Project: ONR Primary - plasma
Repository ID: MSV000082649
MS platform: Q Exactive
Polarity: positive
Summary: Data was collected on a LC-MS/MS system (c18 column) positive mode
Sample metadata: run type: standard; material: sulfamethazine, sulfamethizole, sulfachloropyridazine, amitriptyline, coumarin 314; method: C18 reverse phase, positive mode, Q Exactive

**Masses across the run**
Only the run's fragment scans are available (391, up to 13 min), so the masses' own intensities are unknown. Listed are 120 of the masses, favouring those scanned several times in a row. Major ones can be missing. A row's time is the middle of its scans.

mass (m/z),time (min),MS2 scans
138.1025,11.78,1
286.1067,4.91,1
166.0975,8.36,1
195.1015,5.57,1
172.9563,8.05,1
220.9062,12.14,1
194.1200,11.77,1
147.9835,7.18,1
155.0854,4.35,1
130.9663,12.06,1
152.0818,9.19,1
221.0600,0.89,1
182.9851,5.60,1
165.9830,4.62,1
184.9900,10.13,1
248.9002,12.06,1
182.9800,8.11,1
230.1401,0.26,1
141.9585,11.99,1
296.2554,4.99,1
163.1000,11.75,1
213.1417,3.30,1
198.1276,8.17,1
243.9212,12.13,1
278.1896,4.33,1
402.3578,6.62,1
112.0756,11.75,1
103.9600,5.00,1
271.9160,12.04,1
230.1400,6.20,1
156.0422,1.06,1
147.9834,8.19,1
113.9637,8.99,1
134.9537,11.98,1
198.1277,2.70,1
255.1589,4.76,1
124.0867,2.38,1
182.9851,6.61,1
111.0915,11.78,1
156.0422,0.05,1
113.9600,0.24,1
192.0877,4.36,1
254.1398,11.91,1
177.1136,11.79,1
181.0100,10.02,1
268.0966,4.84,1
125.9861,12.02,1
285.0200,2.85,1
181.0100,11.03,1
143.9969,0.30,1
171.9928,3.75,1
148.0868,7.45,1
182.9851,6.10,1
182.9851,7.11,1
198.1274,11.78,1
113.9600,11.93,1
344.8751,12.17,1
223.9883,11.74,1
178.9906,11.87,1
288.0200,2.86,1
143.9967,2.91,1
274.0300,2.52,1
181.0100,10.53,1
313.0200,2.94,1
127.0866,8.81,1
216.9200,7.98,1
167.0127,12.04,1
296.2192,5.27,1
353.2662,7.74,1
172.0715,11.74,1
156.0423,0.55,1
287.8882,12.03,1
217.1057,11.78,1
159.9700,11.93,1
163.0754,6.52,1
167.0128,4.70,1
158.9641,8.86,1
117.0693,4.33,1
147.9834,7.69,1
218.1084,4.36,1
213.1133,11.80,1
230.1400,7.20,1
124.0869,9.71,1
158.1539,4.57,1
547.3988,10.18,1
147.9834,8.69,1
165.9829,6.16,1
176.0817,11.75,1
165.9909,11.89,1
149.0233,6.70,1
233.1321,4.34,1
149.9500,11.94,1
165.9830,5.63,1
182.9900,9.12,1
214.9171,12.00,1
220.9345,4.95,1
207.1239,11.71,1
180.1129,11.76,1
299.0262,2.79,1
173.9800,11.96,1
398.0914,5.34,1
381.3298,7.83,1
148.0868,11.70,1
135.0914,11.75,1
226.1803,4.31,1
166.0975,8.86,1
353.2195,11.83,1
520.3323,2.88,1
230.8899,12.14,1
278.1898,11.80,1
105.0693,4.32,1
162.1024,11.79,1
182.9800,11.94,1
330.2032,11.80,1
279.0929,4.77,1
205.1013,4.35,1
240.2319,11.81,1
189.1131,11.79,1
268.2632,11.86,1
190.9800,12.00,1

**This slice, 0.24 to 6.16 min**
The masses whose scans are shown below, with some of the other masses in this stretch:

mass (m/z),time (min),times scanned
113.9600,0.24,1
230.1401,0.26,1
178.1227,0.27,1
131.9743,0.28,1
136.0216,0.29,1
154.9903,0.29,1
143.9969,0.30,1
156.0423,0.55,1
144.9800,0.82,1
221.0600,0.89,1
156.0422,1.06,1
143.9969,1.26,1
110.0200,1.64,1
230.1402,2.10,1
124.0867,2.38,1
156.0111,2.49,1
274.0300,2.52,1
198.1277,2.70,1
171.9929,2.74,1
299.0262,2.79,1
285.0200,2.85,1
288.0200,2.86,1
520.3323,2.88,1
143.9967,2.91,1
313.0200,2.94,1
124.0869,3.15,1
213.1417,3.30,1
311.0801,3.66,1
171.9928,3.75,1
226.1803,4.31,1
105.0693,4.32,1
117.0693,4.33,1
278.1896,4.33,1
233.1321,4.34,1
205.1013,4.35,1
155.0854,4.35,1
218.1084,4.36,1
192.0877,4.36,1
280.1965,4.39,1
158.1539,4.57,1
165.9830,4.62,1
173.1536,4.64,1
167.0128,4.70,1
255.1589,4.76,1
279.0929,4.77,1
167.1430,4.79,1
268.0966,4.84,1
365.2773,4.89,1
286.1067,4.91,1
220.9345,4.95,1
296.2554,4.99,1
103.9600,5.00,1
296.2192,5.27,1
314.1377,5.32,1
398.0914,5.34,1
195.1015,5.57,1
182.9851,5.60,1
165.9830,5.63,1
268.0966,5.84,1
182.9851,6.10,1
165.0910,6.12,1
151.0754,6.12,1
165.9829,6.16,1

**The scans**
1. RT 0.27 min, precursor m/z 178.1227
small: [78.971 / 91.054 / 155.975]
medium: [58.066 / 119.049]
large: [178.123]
The ion is C11H16NO+. Likely class: Benzene and substituted derivatives.
Peak assignments: 58.066 C3H8N+ | 91.054 C7H7+ loss of C4H9NO | 119.049 C8H7O+ loss of C3H9N | 178.123 precursor
Ranked candidates for C11H16NO [M]+: (3-formylphenyl)methyl-trimethylazanium, C[N+](C)(C)Cc1cccc(C=O)c1 (0.18) | (2-formylphenyl)methyl-trimethylazanium, C[N+](C)(C)Cc1ccccc1C=O (0.18) | trimethyl(phenacyl)azanium, C[N+](C)(C)CC(=O)c1ccccc1 (0.16) | (4-formylphenyl)methyl-trimethylazanium, C[N+](C)(C)Cc1ccc(C=O)cc1 (0.04) | something else (0.44)

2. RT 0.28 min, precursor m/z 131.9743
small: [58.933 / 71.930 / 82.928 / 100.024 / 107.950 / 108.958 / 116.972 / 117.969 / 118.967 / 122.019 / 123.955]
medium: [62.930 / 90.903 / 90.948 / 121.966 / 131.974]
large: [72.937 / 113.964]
Reads as inorganic or metal-containing ion.

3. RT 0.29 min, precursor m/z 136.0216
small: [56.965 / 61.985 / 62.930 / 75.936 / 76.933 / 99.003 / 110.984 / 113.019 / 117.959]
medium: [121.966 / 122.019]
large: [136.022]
Reads as inorganic or metal-containing ion. A better scan would help confirm this.

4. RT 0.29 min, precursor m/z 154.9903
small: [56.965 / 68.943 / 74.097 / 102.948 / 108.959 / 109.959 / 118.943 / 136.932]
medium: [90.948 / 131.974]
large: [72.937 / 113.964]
Reads as inorganic or metal-containing ion.

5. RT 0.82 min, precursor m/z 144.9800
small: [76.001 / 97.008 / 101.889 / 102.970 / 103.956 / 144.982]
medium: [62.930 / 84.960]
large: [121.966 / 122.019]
Reads as inorganic or metal-containing ion.

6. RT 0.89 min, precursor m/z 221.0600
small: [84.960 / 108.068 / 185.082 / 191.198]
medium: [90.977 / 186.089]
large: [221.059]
Ion C10H10ClN4+, likely [M+H]+ of C10H9ClN4; structure open.
Peak assignments: 108.068 C6H8N2+• | 185.082 C10H9N4+ loss of HCl | 186.089 C10H10N4+• | 221.059 precursor
Ranked candidates for C10H9ClN4 [M+H]+: 4-N-(6-chloropyridazin-3-yl)benzene-1,4-diamine, Nc1ccc(Nc2ccc(Cl)nn2)cc1 (0.07) | Nc1ccc(Nc2nccc(Cl)n2)cc1 (in silico) (0.06) | 4-N-(5-chloropyrimidin-2-yl)benzene-1,4-diamine, Nc1ccc(Nc2ncc(Cl)cn2)cc1 (0.06) | something else (0.81)

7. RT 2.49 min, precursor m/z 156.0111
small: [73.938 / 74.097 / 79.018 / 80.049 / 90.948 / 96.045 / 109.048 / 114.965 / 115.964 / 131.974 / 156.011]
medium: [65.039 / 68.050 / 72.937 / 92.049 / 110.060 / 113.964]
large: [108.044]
Ion C6H6NO2S+, likely [M+H]+ of C6H5NO2S; structure open.
Peak assignments: 65.039 C5H5+ loss of CHNO2S | 68.050 C4H6N+ loss of C2O2S | 92.049 C6H6N+ loss of O2S | 108.044 C6H6NO+ loss of OS | 113.964 C3NO2S+ loss of C3H6 | 156.011 precursor

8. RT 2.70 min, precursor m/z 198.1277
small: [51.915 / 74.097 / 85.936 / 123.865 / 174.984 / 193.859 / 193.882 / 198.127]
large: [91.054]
The ion is C14H16N+.
Peak assignments: 91.054 C7H7+ | 198.127 precursor

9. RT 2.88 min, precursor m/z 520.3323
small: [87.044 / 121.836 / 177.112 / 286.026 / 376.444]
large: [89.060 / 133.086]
undecaethylene glycol, OCCOCCOCCOCCOCCOCCOCCOCCOCCOCCOCCO; C22H46O12, [M+NH4]+. No standard was run.
Peak assignments: 87.044 C4H7O2+ | 89.060 C4H9O2+ from *CCOCCO | 133.086 C6H13O3+ from *CCOCCOCCO | 177.112 C8H17O4+ from *CCOCCOCCOCCO
Ranked candidates for C22H46O12 [M+NH4]+: undecaethylene glycol, OCCOCCOCCOCCOCCOCCOCCOCCOCCOCCOCCO (0.95) | something else (0.05)

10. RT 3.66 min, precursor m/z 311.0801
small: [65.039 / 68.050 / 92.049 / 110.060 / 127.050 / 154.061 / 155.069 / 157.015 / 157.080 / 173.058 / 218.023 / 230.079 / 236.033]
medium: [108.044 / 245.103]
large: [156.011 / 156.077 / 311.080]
Level 2: Sulfadimethoxine | C12H14N4O4S | [M+H]+ | COc1cc(NS(=O)(=O)c2ccc(N)cc2)nc(OC)n1 Ambiguous: Sulfadoxine (COc1ncnc(NS(=O)(=O)c2ccc(N)cc2)c1OC) fits too.
Peak assignments: 65.039 C5H5+ | 92.049 C6H6N+ | 108.044 C6H6NO+ | 110.060 C6H8NO+ | 127.050 C5H7N2O2+ | 154.061 C6H8N3O2+ | 156.011 C6H6NO2S+ | 156.077 C6H10N3O2+ | 218.023 C6H8N3O4S+ loss of C6H7N | 245.103 C12H13N4O2+ loss of H2O2S | 311.080 precursor

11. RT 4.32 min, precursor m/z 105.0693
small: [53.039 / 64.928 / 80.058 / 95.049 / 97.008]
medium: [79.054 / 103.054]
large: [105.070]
The ion is C8H9+.

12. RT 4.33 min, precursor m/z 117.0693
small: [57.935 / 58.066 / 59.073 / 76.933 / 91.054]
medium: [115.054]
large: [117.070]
The ion is C9H9+.

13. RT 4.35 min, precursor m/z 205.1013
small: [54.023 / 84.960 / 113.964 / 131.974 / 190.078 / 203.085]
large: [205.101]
Tentative composition C16H13+.

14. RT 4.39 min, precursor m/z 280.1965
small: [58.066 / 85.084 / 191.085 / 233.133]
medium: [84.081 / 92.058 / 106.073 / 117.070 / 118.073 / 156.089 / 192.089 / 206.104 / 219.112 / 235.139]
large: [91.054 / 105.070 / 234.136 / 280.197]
No confident match or formula.

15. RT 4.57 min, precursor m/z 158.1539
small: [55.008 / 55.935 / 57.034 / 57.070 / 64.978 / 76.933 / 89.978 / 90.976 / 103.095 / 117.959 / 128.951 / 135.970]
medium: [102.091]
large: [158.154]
Ion C9H20NO+, likely [M+H]+ of C9H19NO; structure open. A better scan would help confirm this.
Peak assignments: 57.070 C4H9+ | 102.091 C5H12NO+ loss of C4H8 | 158.154 precursor

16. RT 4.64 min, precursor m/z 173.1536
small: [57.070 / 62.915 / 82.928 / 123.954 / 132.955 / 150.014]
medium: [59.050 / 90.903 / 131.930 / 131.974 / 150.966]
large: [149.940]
The ion is C10H21O2+. A better scan would help confirm this. Some main peaks are unassigned, so the spectrum may be mixed.

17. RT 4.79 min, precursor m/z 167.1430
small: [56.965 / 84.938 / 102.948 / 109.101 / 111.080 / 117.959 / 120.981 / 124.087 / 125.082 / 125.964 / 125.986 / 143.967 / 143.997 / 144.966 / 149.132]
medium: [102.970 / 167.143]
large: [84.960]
The ion is C11H19O+. A better scan would help confirm this. Some main peaks are unassigned, so the spectrum may be mixed.

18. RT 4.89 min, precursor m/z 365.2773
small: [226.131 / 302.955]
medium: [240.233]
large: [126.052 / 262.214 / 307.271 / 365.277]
[M+Na]+ of C19H38N2O3: Lauramidopropyl betaine, CCCCCCCCCCCC(=O)NCCC[N+](C)(C)CC(=O)[O-], or an isomer much like it.
Peak assignments: 126.052 C4H9NNaO2+ | 240.233 C15H30NO+ | 262.214 C15H29NNaO+ | 307.271 C17H36N2NaO+ loss of C2H2O2 | 365.277 precursor

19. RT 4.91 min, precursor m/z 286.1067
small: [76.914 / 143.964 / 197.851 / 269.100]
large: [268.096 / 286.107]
Ion C16H16NO4+, likely [M+H]+ of C16H15NO4; structure open.
Peak assignments: 268.096 C16H14NO3+ loss of H2O | 286.107 precursor
Ranked candidates for C16H15NO4 [M+H]+: Coumarin 343, O=C(O)c1cc2cc3c4c(c2oc1=O)CCCN4CCC3 (0.41) | something else (0.59)

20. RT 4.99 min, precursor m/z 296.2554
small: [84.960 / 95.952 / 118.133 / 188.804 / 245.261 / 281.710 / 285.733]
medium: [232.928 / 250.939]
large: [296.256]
Reads as inorganic or metal-containing ion.

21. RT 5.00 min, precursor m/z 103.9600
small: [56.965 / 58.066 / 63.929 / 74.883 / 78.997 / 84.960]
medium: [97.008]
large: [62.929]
Reads as inorganic or metal-containing ion.

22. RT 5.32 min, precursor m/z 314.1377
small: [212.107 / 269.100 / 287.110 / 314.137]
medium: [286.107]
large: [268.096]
[M+H]+ of C18H19NO4, probably Coumarin 314, CCOC(=O)c1cc2cc3c4c(c2oc1=O)CCCN4CCC3.
Peak assignments: 268.096 C16H14NO3+ loss of C2H6O | 286.107 C16H16NO4+ loss of C2H4 | 314.137 precursor
Ranked candidates for C18H19NO4 [M+H]+: Coumarin 314, CCOC(=O)c1cc2cc3c4c(c2oc1=O)CCCN4CCC3 (0.89) | something else (0.11)

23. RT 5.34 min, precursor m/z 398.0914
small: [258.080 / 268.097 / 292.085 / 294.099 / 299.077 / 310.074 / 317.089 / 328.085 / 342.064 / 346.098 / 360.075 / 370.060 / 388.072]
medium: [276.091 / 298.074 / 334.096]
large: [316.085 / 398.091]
Mass differences fit C2H4 to 370.060.

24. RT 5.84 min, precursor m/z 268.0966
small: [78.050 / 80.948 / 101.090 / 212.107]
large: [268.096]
The ion is C16H14NO3+.
Peak assignments: 212.107 C14H14NO+ loss of C2O2 | 268.096 precursor

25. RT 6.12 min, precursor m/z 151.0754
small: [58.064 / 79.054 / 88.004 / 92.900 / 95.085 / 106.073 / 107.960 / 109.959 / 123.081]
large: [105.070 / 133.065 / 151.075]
Ion C9H11O2+, likely [M+H]+ of C9H10O2; structure open.
Peak assignments: 95.085 C7H11+ loss of C2O2 | 105.070 C8H9+ loss of CH2O2 | 133.065 C9H9O+ loss of H2O | 151.075 precursor

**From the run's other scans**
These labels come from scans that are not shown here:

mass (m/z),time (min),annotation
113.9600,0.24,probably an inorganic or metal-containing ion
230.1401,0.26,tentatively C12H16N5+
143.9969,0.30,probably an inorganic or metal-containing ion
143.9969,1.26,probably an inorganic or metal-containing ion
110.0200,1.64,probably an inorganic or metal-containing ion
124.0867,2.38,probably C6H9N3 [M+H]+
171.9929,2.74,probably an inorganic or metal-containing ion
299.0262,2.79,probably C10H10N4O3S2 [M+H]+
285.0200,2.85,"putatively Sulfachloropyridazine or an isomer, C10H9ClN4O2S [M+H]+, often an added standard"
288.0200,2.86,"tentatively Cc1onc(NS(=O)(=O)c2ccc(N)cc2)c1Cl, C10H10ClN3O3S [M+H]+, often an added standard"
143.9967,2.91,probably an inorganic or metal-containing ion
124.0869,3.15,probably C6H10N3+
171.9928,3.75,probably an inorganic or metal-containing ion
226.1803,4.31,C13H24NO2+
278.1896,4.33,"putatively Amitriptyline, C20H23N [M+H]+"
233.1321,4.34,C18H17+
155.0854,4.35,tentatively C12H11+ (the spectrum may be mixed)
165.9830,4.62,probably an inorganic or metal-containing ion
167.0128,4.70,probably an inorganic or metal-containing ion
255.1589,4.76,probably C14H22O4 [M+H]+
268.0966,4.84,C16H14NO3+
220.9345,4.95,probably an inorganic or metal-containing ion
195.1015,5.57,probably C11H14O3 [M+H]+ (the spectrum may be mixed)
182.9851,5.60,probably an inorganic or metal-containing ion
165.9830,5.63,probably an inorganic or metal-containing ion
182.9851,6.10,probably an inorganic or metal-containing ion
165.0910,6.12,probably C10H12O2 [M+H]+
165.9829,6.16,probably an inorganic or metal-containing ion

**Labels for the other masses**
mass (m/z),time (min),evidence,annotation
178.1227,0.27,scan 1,C11H16NO+
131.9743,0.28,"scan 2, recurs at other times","probably an inorganic or metal-containing ion (perhaps background, or a peak's tail)"
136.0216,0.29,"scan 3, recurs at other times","probably an inorganic or metal-containing ion (perhaps background, or a peak's tail)"
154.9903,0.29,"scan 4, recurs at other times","probably an inorganic or metal-containing ion (perhaps background, or a peak's tail)"
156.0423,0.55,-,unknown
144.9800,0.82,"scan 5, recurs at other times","probably an inorganic or metal-containing ion (perhaps background, or a peak's tail)"
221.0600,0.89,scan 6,probably C10H9ClN4 [M+H]+
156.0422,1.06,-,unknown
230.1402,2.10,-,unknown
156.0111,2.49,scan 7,probably C6H5NO2S [M+H]+
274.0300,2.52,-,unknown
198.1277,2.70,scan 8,C14H16N+
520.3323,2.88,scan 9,"undecaethylene glycol, C22H46O12 [M+NH4]+, usually a lab contaminant"
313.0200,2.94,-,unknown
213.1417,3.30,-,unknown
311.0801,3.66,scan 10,"putatively Sulfadimethoxine or an isomer, C12H14N4O4S [M+H]+, often an added standard"
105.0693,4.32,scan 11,probably C8H9+
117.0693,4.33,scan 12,probably C9H9+
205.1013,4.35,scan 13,tentatively C16H13+
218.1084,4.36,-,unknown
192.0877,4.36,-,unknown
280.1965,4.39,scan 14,unknown
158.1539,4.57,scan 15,probably C9H19NO [M+H]+
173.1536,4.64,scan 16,probably C10H21O2+ (the spectrum may be mixed)
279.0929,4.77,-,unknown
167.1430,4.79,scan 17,probably C11H19O+ (the spectrum may be mixed)
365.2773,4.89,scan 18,"Lauramidopropyl betaine or an isomer, C19H38N2O3 [M+Na]+, usually a lab contaminant"
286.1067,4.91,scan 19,probably C16H15NO4 [M+H]+
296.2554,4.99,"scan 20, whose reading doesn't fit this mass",unknown
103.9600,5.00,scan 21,probably an inorganic or metal-containing ion
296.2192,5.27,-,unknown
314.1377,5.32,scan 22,"likely Coumarin 314, C18H19NO4 [M+H]+, usually a lab contaminant"
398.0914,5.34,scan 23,unknown
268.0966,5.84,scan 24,C16H14NO3+
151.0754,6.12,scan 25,probably C9H10O2 [M+H]+